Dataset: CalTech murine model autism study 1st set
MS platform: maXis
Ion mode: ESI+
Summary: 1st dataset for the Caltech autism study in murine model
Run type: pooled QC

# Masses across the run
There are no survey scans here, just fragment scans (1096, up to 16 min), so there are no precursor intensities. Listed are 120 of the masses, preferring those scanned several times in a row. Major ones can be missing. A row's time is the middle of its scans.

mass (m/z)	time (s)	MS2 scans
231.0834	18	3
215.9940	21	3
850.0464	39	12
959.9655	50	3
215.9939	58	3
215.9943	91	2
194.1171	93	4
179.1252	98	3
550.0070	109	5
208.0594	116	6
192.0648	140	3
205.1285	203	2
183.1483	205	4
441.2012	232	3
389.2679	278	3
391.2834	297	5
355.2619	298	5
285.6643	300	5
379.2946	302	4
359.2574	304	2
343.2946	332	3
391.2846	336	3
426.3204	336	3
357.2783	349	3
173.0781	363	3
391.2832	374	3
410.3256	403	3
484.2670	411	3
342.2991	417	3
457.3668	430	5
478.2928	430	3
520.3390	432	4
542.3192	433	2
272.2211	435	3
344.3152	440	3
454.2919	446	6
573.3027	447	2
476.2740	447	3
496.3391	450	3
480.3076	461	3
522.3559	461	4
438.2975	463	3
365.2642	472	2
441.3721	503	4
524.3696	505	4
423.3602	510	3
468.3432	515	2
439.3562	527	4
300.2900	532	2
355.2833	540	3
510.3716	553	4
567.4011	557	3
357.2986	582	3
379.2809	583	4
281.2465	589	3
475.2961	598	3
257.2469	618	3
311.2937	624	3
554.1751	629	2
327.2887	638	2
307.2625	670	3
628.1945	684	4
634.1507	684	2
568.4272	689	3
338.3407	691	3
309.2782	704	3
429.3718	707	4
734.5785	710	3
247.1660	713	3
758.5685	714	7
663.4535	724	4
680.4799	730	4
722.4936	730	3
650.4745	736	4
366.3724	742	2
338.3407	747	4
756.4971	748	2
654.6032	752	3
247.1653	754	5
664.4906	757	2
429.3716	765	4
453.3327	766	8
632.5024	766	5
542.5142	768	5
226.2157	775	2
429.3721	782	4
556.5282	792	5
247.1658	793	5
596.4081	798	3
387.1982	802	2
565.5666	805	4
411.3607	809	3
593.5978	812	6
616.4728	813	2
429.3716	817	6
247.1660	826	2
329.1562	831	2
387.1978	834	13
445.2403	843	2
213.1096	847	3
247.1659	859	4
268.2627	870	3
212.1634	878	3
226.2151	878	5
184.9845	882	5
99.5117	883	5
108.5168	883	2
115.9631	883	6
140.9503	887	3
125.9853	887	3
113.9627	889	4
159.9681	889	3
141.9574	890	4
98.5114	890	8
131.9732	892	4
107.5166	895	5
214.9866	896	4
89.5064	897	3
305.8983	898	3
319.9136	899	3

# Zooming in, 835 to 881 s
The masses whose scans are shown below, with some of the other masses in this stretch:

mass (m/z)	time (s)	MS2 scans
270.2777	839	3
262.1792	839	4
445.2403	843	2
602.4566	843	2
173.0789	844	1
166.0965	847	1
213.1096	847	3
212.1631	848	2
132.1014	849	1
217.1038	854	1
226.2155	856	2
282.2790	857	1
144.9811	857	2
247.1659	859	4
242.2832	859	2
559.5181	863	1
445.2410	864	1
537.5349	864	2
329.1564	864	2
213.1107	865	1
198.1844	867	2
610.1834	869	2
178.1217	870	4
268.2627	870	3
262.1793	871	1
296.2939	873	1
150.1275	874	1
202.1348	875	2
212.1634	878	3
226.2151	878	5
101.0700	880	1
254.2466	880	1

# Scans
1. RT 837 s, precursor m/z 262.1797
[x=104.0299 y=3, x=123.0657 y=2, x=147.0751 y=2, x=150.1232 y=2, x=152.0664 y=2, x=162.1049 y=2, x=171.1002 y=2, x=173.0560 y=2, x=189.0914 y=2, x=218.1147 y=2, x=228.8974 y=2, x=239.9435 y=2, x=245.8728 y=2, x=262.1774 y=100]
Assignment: Ion formula probably C16H24NO2+.

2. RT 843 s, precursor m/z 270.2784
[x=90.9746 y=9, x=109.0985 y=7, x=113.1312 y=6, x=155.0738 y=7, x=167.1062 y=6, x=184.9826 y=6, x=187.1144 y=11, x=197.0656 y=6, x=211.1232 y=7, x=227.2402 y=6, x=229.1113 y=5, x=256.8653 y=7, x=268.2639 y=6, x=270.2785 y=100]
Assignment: Ion formula probably C17H36NO+. A better scan would help confirm this.

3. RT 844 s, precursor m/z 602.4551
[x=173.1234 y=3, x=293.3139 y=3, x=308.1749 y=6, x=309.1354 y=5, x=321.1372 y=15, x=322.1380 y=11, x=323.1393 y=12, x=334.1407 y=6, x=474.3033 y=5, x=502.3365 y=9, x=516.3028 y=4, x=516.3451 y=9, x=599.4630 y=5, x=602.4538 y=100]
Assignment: Ranked ion formulas (unconfirmed): C33H65NO6P+ 0.20. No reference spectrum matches.

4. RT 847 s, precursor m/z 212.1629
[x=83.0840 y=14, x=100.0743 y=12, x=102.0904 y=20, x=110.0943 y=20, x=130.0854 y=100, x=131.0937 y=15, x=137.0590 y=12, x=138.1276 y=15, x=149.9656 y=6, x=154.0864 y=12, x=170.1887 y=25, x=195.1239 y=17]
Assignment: Ranked ion formulas (unconfirmed): C12H22NO2+ 0.40. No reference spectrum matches.

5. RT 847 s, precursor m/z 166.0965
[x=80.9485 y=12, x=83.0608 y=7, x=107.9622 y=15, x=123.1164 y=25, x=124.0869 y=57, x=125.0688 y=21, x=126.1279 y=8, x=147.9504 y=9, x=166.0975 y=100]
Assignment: Ion formula probably C8H12N3O+. A better scan would help confirm this.

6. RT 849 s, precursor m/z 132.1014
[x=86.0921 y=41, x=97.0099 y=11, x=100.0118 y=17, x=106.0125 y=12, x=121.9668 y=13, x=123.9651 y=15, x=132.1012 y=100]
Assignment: The ion is C6H14NO2+.

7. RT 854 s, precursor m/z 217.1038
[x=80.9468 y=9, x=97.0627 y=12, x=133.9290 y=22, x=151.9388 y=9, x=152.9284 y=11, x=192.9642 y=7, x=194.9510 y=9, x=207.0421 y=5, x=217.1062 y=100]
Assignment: Likely inorganic or metal-containing ion. A better scan would help confirm this.

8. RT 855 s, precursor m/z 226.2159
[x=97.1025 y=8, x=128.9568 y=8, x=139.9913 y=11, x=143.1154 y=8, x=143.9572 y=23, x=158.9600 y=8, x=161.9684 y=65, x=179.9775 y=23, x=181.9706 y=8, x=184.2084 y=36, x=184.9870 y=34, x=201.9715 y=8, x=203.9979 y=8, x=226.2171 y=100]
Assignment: Ion formula probably C14H28NO+. This spectrum alone may not be enough to confirm it. Much of the strong signal is not assigned to this ion.

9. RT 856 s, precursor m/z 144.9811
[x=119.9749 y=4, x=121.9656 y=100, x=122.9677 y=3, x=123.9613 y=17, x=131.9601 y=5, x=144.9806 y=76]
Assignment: Likely inorganic or metal-containing ion.

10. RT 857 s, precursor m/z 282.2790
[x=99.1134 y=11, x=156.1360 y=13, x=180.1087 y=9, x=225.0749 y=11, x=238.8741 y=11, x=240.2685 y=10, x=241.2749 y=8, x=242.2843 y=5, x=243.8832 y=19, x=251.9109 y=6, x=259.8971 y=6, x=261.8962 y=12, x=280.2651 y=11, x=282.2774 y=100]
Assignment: Likely formula C18H35NO ([M+H]+, ion C18H36NO+).

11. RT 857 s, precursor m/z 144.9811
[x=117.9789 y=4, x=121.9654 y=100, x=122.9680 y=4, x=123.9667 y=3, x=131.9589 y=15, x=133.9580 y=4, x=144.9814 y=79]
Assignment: Likely inorganic or metal-containing ion.

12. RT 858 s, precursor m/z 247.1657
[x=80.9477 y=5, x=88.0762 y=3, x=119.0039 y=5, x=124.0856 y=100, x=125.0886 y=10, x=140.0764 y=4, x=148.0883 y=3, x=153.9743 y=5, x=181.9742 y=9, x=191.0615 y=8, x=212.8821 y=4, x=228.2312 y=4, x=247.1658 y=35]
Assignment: The ion is C12H19N6+. A better scan would help confirm this.
Peak assignments:
247.1658: C12H19N6+ precursor
124.0856: C6H10N3+ loss of C6H9N3

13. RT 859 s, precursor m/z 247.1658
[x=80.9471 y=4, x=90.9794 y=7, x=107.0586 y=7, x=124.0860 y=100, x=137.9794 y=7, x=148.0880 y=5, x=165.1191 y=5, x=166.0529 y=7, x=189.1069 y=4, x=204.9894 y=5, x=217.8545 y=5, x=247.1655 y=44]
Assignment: Ion formula probably C11H23N2O4+. Much of the strong signal is not assigned to this ion.

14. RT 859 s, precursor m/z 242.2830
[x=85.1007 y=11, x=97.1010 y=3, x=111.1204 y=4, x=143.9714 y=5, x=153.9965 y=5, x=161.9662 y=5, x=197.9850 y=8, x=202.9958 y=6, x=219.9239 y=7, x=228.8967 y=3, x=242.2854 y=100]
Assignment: The ion is C16H36N+.

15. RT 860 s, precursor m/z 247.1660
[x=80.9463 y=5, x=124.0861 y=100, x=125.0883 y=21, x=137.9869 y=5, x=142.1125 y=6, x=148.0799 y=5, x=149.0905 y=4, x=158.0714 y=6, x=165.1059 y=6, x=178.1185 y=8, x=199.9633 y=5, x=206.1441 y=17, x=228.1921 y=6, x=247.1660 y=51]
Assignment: The ion is C12H19N6+. A better scan would help confirm this.
Peak assignments:
247.1660: C12H19N6+ precursor
158.0714: C9H8N3+ loss of C3H11N3
124.0861: C6H10N3+ loss of C6H9N3

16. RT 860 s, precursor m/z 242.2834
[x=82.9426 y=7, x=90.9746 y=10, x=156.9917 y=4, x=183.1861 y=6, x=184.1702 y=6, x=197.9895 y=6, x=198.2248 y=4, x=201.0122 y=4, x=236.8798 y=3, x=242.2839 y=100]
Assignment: Ion formula probably C16H36N+.

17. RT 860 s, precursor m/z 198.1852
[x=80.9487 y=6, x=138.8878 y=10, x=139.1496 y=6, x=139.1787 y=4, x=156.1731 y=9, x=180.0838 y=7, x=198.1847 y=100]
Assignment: Ion formula probably C12H24NO+.

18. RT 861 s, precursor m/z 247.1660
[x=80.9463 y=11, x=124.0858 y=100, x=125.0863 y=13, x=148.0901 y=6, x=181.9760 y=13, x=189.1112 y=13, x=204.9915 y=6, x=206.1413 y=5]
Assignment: The ion is C12H19N6+. A better scan would help confirm this.
Peak assignments:
124.0858: C6H10N3+ loss of C6H9N3

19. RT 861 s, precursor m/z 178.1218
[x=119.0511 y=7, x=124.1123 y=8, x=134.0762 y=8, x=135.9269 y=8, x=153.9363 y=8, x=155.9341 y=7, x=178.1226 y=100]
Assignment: Ion formula probably C11H16NO+.

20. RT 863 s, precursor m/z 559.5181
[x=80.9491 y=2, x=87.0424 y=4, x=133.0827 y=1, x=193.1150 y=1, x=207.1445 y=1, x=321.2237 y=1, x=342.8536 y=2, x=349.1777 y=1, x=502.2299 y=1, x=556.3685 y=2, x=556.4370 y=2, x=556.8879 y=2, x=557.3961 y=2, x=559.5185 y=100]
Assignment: The ion is C34H68N2NaO2+. This ion alone may not settle the call.

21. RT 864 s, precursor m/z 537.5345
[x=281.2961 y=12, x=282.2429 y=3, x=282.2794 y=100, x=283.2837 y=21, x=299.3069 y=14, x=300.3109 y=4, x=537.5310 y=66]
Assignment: [M+H]+ of C34H68N2O2; a weak lead is N-[2-(hexadecanoylamino)ethyl]hexadecanamide, CCCCCCCCCCCCCCCC(=O)NCCNC(=O)CCCCCCCCCCCCCCC or something close to it. Likely class: Fatty Acyls.
Peak assignments:
537.5310: C34H69N2O2+ precursor
299.3069: C18H39N2O+
282.2794: C18H36NO+
281.2961: C18H37N2+

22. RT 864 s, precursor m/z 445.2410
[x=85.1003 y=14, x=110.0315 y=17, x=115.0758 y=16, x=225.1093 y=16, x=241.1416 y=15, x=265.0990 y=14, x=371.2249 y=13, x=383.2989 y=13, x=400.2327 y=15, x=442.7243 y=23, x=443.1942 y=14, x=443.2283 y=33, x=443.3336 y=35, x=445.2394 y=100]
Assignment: Formula: undetermined. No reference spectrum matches.

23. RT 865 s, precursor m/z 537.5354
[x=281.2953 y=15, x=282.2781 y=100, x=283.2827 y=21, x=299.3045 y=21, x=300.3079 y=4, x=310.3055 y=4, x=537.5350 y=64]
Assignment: [M+H]+ of C34H68N2O2; a weak lead is N-[2-(hexadecanoylamino)ethyl]hexadecanamide, CCCCCCCCCCCCCCCC(=O)NCCNC(=O)CCCCCCCCCCCCCCC or something close to it. Likely class: Fatty Acyls.
Peak assignments:
537.5350: C34H69N2O2+ precursor
299.3045: C18H39N2O+
282.2781: C18H36NO+
281.2953: C18H37N2+

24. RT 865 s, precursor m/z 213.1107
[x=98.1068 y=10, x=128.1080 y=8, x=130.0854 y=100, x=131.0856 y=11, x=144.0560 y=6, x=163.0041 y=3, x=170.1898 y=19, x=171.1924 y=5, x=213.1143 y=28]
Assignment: Formula: undetermined. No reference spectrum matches.

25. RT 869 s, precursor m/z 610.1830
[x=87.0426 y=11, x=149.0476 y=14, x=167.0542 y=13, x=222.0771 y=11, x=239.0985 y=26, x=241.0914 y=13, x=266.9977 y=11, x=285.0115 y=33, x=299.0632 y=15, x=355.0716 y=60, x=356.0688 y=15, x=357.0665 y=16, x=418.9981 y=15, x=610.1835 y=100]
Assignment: Formula: undetermined. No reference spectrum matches.

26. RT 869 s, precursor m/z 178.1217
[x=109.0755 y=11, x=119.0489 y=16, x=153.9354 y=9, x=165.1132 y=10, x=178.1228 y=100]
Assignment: Likely formula C11H15NO ([M+H]+, ion C11H16NO+).
Peak assignments:
178.1228: C11H16NO+ precursor
165.1132: C10H15NO+•
119.0489: C8H7O+ loss of C3H9N

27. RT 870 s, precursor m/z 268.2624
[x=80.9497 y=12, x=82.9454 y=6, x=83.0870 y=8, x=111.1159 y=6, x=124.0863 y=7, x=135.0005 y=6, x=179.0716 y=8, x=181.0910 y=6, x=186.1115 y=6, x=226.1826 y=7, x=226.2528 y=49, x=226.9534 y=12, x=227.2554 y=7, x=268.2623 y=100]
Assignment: Ion formula probably C17H34NO+. A better scan would help confirm this.

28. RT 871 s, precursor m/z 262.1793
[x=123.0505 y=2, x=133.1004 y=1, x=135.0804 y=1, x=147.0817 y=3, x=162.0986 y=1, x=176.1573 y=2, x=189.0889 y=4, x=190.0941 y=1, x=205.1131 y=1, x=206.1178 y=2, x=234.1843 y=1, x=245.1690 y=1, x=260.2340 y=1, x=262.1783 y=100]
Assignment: Likely formula C16H23NO2 ([M+H]+, ion C16H24NO2+).

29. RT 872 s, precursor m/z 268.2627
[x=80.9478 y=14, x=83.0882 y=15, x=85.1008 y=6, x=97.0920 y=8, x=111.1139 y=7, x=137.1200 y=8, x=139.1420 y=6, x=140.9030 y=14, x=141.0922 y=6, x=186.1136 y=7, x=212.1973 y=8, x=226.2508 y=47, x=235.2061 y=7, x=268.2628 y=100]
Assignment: The ion is C17H34NO+.

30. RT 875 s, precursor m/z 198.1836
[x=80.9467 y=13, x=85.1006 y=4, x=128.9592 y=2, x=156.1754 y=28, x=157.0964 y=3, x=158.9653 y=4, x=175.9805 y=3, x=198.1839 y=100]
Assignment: Ion formula probably C12H24NO+. A better scan would help confirm this.

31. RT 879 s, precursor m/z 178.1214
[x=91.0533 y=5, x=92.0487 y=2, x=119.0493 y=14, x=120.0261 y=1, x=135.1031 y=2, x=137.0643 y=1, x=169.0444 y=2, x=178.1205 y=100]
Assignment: Likely formula C11H15NO ([M+H]+, ion C11H16NO+).
Peak assignments:
178.1205: C11H16NO+ precursor
135.1031: C9H13N+•
119.0493: C8H7O+ loss of C3H9N
92.0487: C6H6N+ loss of C5H10O
91.0533: C7H7+ loss of C4H9NO

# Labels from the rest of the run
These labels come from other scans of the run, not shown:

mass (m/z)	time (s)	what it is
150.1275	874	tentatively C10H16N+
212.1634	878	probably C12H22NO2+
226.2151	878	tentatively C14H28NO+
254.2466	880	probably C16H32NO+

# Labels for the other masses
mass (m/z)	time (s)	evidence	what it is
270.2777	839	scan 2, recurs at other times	tentatively C17H36NO+ (perhaps background, or a peak's tail)
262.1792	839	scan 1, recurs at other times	tentatively C16H24NO2+ (perhaps background, or a peak's tail)
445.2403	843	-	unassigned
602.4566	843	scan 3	unassigned
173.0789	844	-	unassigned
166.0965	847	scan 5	tentatively C8H12N3O+
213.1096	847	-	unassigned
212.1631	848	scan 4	unassigned
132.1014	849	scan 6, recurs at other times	probably C6H14NO2+ (perhaps background, or a peak's tail)
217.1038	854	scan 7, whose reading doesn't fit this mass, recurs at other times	unassigned (perhaps background, or a peak's tail)
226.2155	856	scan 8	tentatively C14H28NO+ (the spectrum may be mixed)
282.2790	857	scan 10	probably C18H35NO [M+H]+
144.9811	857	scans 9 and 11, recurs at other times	probably an inorganic or metal-containing ion (perhaps background, or a peak's tail)
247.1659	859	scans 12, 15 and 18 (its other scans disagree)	probably C12H19N6+
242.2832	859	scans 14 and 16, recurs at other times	probably C16H36N+ (perhaps background, or a peak's tail)
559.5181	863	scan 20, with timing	probably [M+Na]+ of the molecule that gives 537.5349 (tentatively N-[2-(hexadecanoylamino)ethyl]hexadecanamide or an isomer), usually a lab contaminant
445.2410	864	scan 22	unassigned
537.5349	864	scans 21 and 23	tentatively N-[2-(hexadecanoylamino)ethyl]hexadecanamide or an isomer, C34H68N2O2 [M+H]+, usually a lab contaminant
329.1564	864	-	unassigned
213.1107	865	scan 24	unassigned
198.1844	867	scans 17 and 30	tentatively C12H24NO+
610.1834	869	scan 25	unassigned
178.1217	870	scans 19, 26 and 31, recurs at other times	probably C11H15NO [M+H]+ (perhaps background, or a peak's tail)
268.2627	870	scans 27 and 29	tentatively C17H34NO+
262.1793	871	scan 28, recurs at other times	probably C16H23NO2 [M+H]+ (perhaps background, or a peak's tail)
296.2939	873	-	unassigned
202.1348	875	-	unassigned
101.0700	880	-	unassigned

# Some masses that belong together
- At 864 s, 2 masses probably come from one molecule, tentatively N-[2-(hexadecanoylamino)ethyl]hexadecanamide or an isomer (C34H68N2O2), usually a lab contaminant: 537.5349 [M+H]+ and 559.5181 [M+Na]+.